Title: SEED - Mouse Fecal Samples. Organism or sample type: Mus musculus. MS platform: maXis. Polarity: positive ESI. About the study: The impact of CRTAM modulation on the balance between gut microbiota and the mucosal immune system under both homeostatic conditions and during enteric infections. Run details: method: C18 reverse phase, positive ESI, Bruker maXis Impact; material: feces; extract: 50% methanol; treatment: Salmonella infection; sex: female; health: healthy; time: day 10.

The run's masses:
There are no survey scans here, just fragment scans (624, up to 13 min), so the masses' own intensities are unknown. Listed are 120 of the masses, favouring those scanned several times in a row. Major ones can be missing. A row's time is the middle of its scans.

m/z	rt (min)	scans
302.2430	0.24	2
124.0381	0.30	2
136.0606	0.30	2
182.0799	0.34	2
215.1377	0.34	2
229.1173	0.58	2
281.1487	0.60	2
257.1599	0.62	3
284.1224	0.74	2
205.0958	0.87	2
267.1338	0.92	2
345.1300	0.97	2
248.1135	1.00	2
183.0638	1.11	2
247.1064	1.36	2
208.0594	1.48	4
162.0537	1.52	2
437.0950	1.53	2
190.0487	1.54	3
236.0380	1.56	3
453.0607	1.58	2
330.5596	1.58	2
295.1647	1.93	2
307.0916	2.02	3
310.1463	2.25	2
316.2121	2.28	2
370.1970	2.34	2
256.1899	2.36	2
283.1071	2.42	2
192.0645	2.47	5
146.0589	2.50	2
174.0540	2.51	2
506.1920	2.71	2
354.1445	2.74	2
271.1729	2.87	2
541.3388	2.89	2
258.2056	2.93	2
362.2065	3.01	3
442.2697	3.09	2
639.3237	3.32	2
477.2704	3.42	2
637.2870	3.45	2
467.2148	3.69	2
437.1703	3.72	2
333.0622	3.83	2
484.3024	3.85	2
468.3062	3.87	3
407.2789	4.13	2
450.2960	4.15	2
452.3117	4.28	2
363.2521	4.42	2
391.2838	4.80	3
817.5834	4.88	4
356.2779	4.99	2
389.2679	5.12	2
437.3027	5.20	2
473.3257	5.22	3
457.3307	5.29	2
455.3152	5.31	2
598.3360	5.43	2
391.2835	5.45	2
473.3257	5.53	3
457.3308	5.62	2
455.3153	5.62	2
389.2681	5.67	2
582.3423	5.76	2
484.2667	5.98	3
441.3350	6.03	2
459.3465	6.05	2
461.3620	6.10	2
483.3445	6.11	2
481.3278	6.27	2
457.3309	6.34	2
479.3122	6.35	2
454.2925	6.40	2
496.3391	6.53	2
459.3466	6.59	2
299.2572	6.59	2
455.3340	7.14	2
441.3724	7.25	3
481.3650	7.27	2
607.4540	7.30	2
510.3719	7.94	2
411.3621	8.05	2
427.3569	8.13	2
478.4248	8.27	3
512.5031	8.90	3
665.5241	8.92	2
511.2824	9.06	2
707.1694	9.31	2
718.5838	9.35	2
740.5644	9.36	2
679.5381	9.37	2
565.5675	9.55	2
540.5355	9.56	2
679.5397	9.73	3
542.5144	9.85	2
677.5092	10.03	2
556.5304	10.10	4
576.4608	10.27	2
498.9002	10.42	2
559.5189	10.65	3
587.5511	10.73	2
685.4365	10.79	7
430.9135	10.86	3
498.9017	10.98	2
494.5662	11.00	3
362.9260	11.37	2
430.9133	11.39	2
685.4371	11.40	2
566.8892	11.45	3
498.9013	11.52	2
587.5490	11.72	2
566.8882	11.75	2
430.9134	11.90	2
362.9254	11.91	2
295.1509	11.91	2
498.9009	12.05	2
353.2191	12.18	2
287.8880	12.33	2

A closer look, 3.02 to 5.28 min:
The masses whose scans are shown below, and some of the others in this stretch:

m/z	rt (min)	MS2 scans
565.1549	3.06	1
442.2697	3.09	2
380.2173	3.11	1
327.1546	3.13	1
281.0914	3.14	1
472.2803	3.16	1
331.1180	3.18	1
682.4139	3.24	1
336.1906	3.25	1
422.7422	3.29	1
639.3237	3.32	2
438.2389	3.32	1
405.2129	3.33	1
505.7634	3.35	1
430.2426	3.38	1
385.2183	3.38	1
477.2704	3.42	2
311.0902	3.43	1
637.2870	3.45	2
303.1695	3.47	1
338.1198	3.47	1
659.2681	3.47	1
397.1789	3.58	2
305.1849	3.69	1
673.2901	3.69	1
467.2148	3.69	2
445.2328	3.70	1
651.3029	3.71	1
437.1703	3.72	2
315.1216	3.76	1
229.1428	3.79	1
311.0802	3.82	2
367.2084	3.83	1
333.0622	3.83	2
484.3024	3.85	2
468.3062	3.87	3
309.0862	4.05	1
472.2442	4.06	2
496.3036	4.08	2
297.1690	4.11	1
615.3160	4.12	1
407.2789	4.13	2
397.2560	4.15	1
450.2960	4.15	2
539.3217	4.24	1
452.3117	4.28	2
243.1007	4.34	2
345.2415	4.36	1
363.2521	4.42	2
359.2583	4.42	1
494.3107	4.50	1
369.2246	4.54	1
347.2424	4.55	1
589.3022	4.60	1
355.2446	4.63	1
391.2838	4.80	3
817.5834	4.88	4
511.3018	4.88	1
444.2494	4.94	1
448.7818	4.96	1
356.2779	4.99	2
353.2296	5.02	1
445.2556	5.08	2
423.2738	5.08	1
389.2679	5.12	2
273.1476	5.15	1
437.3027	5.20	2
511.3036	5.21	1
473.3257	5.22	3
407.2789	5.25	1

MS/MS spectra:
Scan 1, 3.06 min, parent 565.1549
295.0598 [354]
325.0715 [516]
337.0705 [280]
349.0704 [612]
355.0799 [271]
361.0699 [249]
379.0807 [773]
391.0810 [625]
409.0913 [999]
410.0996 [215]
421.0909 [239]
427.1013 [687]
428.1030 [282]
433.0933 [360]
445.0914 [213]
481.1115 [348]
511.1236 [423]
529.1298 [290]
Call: Mass differences fit 2 H2O to 529.1298. Ranked ion formulas (unconfirmed): C27H25N4O10+, score 0.13.

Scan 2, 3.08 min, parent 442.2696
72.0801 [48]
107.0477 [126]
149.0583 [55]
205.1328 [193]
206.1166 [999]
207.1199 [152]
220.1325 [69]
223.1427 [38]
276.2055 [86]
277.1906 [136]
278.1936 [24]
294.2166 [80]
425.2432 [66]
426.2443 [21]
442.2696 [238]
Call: Ion C25H36N3O4+, likely [M+H]+ of C25H35N3O4; structure open. (p = 0.88).
Possible structures for C25H35N3O4 [M+H]+ (probability): 11% NCCCCN(CCCNC(=O)CCc1ccc(O)cc1)C(=O)CCc1ccc(O)cc1 (in silico); 5% O=C(CCc1ccc(O)cc1)NCCCCNCCCNC(=O)CCc1ccc(O)cc1 (in silico); 84% none of these

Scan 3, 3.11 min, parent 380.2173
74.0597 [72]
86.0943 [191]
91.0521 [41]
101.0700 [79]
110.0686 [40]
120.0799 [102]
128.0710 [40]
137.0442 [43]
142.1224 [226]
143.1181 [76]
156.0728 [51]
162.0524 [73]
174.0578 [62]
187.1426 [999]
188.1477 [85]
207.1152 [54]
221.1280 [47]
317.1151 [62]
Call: Tentatively Thr-Ile-Phe, CCC(C)C(NC(=O)C(N)C(C)O)C(=O)NC(Cc1ccccc1)C(=O)O or a related isomer (C19H29N3O5, [M+H]+). (p = 0.52).
Possible structures for C19H29N3O5 [M+H]+ (probability): 7% Thr-Ile-Phe, CCC(C)C(NC(=O)C(N)C(C)O)C(=O)NC(Cc1ccccc1)C(=O)O; 5% Ile-Thr-Phe, CCC(C)C(N)C(=O)NC(C(=O)NC(Cc1ccccc1)C(=O)O)C(C)O; 4% Leu-Thr-Phe, CC(C)CC(N)C(=O)NC(C(=O)NC(Cc1ccccc1)C(=O)O)C(C)O; 4% Thr-Leu-Phe, CC(C)CC(NC(=O)C(N)C(C)O)C(=O)NC(Cc1ccccc1)C(=O)O; 80% none of these

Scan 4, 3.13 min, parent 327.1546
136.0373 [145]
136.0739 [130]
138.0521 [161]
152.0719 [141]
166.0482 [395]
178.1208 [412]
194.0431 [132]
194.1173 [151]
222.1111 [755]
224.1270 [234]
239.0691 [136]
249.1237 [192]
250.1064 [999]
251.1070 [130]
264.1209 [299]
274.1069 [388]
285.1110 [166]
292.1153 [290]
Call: Mass differences fit H2O + NH3 to 292.1153. Ion C15H23N2O6+, likely [M+H]+ of C15H22N2O6; structure open. (p = 0.72)

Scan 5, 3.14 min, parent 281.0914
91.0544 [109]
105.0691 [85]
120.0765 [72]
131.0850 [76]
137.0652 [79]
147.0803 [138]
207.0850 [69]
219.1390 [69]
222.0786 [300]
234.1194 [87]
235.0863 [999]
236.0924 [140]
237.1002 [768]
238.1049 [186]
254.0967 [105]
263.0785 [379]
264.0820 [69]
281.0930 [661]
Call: Mass differences fit H2O to 263.0785, CO2 to 237.1002. Low-mass fragments fit 131.0850 C10H11+, 105.0691 C8H9+, 91.0544 C7H7+.

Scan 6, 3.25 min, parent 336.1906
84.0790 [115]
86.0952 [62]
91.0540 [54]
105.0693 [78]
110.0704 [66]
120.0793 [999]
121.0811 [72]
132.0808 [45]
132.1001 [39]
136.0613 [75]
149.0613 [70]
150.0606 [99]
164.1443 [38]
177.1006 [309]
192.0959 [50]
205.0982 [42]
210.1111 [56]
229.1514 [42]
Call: Tentatively Gly-Leu-Phe, CC(C)CC(NC(=O)CN)C(=O)NC(Cc1ccccc1)C(=O)O or a related isomer (C17H25N3O4, [M+H]+). This scan alone may not settle the call. (p = 0.51).
Possible structures for C17H25N3O4 [M+H]+ (probability): 16% Gly-Leu-Phe, CC(C)CC(NC(=O)CN)C(=O)NC(Cc1ccccc1)C(=O)O; 5% Leu-Gly-Phe, CC(C)CC(N)C(=O)NCC(=O)NC(Cc1ccccc1)C(=O)O; 4% Gly-Ile-Phe, CCC(C)C(NC(=O)CN)C(=O)NC(Cc1ccccc1)C(=O)O; 3% Gly-Phe-Leu, CC(C)CC(NC(=O)C(Cc1ccccc1)NC(=O)CN)C(=O)O; 72% none of these

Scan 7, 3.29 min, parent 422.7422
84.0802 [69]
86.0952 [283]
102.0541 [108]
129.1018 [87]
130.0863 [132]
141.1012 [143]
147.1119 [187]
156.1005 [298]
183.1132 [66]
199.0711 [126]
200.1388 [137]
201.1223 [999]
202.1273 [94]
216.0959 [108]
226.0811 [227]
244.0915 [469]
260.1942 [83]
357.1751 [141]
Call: Low-mass fragments fit 129.1018 C6H13N2O+, 102.0541 C4H8NO2+, 86.0952 C5H12N+, 84.0802 C5H10N+. Possible markers: 86.0952 (leucine or isoleucine immonium).

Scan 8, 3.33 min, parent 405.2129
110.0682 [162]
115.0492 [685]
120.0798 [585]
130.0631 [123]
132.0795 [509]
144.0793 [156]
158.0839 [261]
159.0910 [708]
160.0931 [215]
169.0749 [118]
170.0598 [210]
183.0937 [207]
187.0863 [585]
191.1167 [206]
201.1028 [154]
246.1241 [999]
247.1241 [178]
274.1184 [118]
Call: Tentatively CCC(C)C(NC(=O)C(Cc1c[nH]c2ccccc12)NC(=O)C(N)CO)C(=O)O or a related isomer (C20H28N4O5, [M+H]+). (p = 0.51).
Possible structures for C20H28N4O5 [M+H]+ (probability): 17% CCC(C)C(NC(=O)C(Cc1c[nH]c2ccccc12)NC(=O)C(N)CO)C(=O)O; 10% CC(C)CC(NC(=O)C(Cc1c[nH]c2ccccc12)NC(=O)C(N)CO)C(=O)O; 73% none of these

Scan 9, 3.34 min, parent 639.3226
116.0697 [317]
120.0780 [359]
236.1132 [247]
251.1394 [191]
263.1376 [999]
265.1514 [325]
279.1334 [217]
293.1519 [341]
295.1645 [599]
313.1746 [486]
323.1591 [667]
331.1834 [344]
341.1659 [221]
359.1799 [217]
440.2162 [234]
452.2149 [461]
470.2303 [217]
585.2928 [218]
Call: Ion formula probably C30H47N4O11+. (p = 0.64).
Possible structures for C30H46N4O11 [M+H]+ (probability): 14% CC(C)CC(NC(=O)C(NCC(=O)C(O)C(O)C(O)CO)C(C)O)C(=O)NC(Cc1ccccc1)C(=O)N1CCCC1C(=O)O (in silico); 86% none of these

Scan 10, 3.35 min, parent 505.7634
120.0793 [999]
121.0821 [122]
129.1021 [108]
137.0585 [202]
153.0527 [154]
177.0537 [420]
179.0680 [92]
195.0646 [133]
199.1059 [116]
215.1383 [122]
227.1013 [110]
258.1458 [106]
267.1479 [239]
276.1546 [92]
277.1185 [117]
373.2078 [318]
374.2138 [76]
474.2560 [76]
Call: Low-mass fragments fit 129.1021 C6H13N2O+, 120.0793 C8H10N+. Possible markers: 120.0793 (phenylalanine immonium).

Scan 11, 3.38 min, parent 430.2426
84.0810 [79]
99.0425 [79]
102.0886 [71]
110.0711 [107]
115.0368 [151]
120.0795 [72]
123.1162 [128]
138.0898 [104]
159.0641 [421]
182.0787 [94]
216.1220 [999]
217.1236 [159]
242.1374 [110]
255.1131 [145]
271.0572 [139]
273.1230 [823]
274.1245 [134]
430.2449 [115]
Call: [M+H]+ of C21H35NO8, probably COC(=O)CCC(=O)OCCN1C(C)(C)CC(OC(=O)CCC(=O)OC)CC1(C)C. This scan alone may not settle the call. (p = 0.73).
Possible structures for C21H35NO8 [M+H]+ (probability): 73% COC(=O)CCC(=O)OCCN1C(C)(C)CC(OC(=O)CCC(=O)OC)CC1(C)C; 27% none of these

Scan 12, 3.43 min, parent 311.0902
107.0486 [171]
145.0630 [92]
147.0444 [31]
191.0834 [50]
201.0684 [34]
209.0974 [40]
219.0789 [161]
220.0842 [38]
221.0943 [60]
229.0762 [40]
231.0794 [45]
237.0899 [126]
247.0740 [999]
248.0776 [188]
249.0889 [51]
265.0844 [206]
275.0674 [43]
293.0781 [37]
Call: Mass differences fit CH2O2 to 265.0844, CH2O2 + H2O to 247.0740, C2H2O3 to 237.0899. Ion C18H15O5+, likely [M+H]+ of C18H14O5; structure open. (p = 0.87)

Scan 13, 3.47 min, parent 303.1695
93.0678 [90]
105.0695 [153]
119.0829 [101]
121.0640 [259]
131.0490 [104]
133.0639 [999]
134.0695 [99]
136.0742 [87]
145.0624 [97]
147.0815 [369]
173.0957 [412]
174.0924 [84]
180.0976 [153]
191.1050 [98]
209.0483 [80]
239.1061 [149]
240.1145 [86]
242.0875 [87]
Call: Ion formula probably C17H23N2O3+. (p = 0.52)

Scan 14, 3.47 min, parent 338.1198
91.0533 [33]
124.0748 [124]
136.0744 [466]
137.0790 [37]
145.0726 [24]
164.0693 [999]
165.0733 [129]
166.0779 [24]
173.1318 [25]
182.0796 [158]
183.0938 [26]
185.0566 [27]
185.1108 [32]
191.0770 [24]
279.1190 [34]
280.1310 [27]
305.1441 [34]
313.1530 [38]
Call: Ranked ion formulas (unconfirmed): C14H21NNaO7+, score 0.17.

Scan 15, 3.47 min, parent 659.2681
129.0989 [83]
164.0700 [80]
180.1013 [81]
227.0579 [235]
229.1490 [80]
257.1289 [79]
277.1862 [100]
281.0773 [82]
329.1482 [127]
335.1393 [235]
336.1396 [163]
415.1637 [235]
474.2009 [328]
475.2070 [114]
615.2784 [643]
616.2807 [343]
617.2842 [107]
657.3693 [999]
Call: Composition C33H40N4NaO9+; not identified further. Another ion of the same compound would help confirm this.

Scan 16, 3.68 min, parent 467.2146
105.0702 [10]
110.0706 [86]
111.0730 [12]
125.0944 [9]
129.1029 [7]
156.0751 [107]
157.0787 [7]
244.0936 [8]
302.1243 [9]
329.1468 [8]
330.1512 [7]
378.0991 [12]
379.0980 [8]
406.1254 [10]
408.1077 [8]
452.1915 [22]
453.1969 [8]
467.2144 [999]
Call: Composition C24H32N2NaO6+; not identified further. Another ion of the same compound would help confirm this.

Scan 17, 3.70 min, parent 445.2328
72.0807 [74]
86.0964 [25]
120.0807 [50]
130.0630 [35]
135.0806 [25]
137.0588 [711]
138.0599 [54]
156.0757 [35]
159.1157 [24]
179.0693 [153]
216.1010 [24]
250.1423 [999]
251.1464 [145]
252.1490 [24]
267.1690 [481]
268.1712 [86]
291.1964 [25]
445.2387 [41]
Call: [M+H]+ of C24H32N2O6; best candidate, uncertain: JBIR-94, COc1cc(CCC(=O)NCCCCNC(=O)CCc2ccc(O)c(OC)c2)ccc1O. (p = 0.65). Class: Phenols.
Possible structures for C24H32N2O6 [M+H]+ (probability): 65% JBIR-94, COc1cc(CCC(=O)NCCCCNC(=O)CCc2ccc(O)c(OC)c2)ccc1O; 35% none of these

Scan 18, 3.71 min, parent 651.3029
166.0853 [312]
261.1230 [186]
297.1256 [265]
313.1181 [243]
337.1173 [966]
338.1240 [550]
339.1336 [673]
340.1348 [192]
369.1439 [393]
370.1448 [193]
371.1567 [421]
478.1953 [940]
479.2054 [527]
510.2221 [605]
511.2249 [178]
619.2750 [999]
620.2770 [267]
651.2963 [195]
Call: Mass differences fit CH4O to 619.2750. Ion C34H43N4O9+, likely [M+H]+ of C34H42N4O9; structure open. (p = 0.87).
Possible structures for C34H42N4O9 [M+H]+ (probability): 17% COC(=O)C1C(=O)c2c([nH]c(CC3NC(=O)C(C)=C3CCO)c2C)C1c1[nH]c(CC2NC(=O)C(CCO)=C2C)c(C)c1CCC(=O)O (in silico); 83% none of these

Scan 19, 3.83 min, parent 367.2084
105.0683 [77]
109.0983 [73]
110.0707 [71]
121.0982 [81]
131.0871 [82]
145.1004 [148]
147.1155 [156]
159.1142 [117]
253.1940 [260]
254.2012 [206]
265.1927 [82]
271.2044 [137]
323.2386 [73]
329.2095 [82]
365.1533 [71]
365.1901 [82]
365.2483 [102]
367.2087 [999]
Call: Ion formula probably C18H32NaO6+. The call may need more than this one scan.

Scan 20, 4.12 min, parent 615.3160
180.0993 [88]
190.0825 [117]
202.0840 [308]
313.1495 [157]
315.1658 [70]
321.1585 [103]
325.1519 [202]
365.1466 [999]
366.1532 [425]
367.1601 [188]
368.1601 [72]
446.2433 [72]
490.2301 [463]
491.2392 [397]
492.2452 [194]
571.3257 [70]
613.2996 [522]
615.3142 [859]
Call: [M+Na]+ of C33H44N4O6; best candidate, uncertain: Urobilinogen, CCC1=C(C)C(Cc2[nH]c(Cc3[nH]c(CC4NC(=O)C(C)=C4CC)c(C)c3CCC(=O)O)c(CCC(=O)O)c2C)NC1=O. (p = 0.60).
Possible structures for C33H44N4O6 [M+Na]+ (probability): 60% Urobilinogen, CCC1=C(C)C(Cc2[nH]c(Cc3[nH]c(CC4NC(=O)C(C)=C4CC)c(C)c3CCC(=O)O)c(CCC(=O)O)c2C)NC1=O; 5% CCC1=C(C)C(Cc2[nH]c(Cc3[nH]c(CC4NC(=O)C(CC)=C4C)c(C)c3CCC(=O)O)c(CCC(=O)O)c2C)NC1=O; 35% none of these

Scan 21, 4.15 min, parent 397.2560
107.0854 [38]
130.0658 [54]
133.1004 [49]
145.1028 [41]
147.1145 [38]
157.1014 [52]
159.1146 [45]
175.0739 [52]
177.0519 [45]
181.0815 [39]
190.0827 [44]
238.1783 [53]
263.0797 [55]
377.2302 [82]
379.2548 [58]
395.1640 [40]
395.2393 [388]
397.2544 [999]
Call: Low-mass fragments fit 133.1004 C10H13+, 107.0854 C8H11+.

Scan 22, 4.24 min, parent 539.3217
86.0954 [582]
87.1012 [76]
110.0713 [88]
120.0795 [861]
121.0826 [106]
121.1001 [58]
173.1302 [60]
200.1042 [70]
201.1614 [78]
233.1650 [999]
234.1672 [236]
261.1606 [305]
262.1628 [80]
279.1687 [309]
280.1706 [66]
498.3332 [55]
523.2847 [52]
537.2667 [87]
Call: Ion C30H43N4O5+, likely [M+H]+ of C30H42N4O5; structure open. (p = 0.96)

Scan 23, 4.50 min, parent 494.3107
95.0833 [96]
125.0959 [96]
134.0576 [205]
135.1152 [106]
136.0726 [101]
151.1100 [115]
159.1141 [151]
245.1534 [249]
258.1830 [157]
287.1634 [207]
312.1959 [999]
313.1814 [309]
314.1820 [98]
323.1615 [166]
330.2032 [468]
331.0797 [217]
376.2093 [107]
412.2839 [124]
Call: Ion formula probably C27H44NO7+. The call may need more than this one scan.

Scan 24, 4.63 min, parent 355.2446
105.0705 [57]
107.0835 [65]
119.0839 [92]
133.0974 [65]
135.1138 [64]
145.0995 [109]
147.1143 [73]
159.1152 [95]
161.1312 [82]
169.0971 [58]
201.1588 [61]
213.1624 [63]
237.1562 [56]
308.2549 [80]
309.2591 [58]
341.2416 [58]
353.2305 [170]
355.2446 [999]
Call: Ion formula probably C20H35O5+. This scan alone may not settle the call.

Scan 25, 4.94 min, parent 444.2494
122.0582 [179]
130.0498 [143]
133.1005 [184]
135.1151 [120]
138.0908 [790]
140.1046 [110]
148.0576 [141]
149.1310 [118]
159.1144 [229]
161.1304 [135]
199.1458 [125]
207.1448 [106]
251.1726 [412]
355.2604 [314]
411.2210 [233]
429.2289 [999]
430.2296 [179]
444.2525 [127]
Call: Low-mass fragments fit 161.1304 C12H17+, 149.1310 C11H17+, 138.0908 C8H12NO+, 135.1151 C10H15+, 133.1005 C10H13+.

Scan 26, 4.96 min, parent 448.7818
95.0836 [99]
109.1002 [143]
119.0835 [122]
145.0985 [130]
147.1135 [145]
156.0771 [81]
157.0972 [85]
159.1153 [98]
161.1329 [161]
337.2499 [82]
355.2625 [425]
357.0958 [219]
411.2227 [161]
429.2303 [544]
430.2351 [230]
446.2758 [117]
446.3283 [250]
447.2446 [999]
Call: Low-mass fragments fit 159.1153 C12H15+, 109.1002 C8H13+.

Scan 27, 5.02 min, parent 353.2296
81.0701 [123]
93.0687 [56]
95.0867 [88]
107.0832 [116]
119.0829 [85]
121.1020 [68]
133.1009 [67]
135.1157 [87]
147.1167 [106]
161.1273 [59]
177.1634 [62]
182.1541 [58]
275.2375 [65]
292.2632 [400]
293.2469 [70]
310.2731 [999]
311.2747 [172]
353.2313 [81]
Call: Ion formula probably C20H33O5+. The call may need more than this one scan. Much of the strong signal is not assigned to this ion.

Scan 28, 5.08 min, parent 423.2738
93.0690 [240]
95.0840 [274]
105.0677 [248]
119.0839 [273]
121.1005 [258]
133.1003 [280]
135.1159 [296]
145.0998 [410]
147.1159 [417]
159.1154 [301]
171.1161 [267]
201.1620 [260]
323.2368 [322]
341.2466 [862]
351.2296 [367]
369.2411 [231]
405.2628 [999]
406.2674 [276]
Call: Mass differences fit 3 H2O to 369.2411. Ion C24H39O6+, likely [M+H]+ of C24H38O6; structure open. (p = 0.93)

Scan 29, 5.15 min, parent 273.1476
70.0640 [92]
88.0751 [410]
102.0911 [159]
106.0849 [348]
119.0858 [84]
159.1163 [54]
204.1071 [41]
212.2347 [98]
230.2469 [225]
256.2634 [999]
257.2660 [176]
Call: Low-mass fragments fit 159.1163 C12H15+, 106.0849 C4H12NO2+, 102.0911 C5H12NO+, 88.0751 C4H10NO+, 70.0640 C4H8N+.

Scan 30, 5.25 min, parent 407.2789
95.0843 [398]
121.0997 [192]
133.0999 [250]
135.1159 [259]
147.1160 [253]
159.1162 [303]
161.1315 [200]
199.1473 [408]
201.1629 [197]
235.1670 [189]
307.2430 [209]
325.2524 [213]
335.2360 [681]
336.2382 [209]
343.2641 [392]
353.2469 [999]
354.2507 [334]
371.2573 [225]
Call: Mass differences fit 3 H2O to 353.2469. Ion formula probably C24H39O5+. (p = 0.85)

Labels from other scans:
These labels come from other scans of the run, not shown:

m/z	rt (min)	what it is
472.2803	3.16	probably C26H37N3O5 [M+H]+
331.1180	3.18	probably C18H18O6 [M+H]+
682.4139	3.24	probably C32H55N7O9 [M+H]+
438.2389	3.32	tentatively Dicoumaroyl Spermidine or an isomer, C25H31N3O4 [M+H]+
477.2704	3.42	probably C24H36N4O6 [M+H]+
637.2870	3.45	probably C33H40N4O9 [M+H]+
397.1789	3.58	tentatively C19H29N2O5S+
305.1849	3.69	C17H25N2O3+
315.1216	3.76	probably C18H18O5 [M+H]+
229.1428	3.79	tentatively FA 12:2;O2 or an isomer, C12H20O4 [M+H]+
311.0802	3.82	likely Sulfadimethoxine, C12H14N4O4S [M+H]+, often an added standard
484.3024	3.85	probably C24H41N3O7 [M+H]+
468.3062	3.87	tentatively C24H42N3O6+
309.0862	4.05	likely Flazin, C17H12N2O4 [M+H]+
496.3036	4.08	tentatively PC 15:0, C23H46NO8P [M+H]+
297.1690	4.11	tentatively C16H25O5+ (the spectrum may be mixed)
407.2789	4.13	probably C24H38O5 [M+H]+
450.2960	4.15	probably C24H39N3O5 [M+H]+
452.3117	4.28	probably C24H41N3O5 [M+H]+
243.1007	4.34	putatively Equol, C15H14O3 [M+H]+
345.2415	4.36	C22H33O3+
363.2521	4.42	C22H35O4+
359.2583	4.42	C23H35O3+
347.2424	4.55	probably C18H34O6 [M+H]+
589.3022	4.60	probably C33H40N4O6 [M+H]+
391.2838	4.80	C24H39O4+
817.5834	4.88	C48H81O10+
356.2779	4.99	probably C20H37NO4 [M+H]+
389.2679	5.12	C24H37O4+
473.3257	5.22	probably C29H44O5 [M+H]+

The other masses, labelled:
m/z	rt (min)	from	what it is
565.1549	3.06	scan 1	not assigned
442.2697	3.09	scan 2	probably C25H35N3O4 [M+H]+
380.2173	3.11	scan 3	tentatively Thr-Ile-Phe or an isomer, C19H29N3O5 [M+H]+
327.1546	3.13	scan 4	probably C15H22N2O6 [M+H]+
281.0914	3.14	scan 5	not assigned
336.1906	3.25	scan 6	tentatively Gly-Leu-Phe or an isomer, C17H25N3O4 [M+H]+
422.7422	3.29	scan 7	not assigned
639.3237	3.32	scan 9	tentatively C30H47N4O11+
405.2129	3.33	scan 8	tentatively CCC(C)C(NC(=O)C(Cc1c[nH]c2ccccc12)NC(=O)C(N)CO)C(=O)O or an isomer, C20H28N4O5 [M+H]+
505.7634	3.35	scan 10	not assigned
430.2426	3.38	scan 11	likely COC(=O)CCC(=O)OCCN1C(C)(C)CC(OC(=O)CCC(=O)OC)CC1(C)C, C21H35NO8 [M+H]+, usually a lab contaminant
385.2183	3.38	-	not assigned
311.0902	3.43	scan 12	probably C18H14O5 [M+H]+
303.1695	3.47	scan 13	tentatively C17H23N2O3+
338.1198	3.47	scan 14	not assigned
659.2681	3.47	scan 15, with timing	probably [M+Na]+ of the molecule that gives 637.2870 (C33H40N4O9)
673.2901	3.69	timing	probably [M+Na]+ of the molecule that gives 651.3029 (C34H42N4O9)
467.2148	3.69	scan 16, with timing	probably [M+Na]+ of the molecule that gives 445.2328 (tentatively JBIR-94)
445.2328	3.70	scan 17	tentatively JBIR-94, C24H32N2O6 [M+H]+
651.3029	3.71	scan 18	probably C34H42N4O9 [M+H]+
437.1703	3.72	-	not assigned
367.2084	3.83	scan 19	tentatively C18H32NaO6+
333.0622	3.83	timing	probably [M+Na]+ of the molecule that gives 311.0802 (likely Sulfadimethoxine), often an added standard
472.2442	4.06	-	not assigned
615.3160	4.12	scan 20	tentatively Urobilinogen, C33H44N4O6 [M+Na]+
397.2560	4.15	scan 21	not assigned
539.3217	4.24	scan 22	probably C30H42N4O5 [M+H]+
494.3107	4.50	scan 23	tentatively C27H44NO7+
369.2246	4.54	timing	probably [M+Na]+ of the molecule that gives 347.2424 (C18H34O6)
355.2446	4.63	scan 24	tentatively C20H35O5+
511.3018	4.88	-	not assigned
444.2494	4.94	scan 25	not assigned
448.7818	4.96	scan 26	not assigned
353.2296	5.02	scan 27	tentatively C20H33O5+ (the spectrum may be mixed)
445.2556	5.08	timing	probably [M+Na]+ of the molecule that gives 423.2738 (C24H38O6)
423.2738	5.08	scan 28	probably C24H38O6 [M+H]+
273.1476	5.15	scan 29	not assigned
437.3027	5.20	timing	probably [M+H-2H2O]+ of the molecule that gives 473.3257 (C29H44O5)
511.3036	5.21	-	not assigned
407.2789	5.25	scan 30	tentatively C24H39O5+

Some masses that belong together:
- At 3.45 min, 2 masses probably come from one molecule, C33H40N4O9: 637.2870 [M+H]+ and 659.2681 [M+Na]+.
- At 3.70 min, 2 masses probably come from one molecule, tentatively JBIR-94 (C24H32N2O6): 445.2328 [M+H]+ and 467.2148 [M+Na]+.
- At 3.71 min, 2 masses probably come from one molecule, C34H42N4O9: 651.3029 [M+H]+ and 673.2901 [M+Na]+.
- At 3.82 min, 2 masses probably come from one molecule, likely Sulfadimethoxine (C12H14N4O4S), often an added standard: 311.0802 [M+H]+ and 333.0622 [M+Na]+.
- At 4.55 min, 2 masses probably come from one molecule, C18H34O6: 347.2424 [M+H]+ and 369.2246 [M+Na]+.
- At 5.08 min, 2 masses probably come from one molecule, C24H38O6: 423.2738 [M+H]+ and 445.2556 [M+Na]+.
- At 5.22 min, 2 masses probably come from one molecule, C29H44O5: 473.3257 [M+H]+ and 437.3027 [M+H-2H2O]+.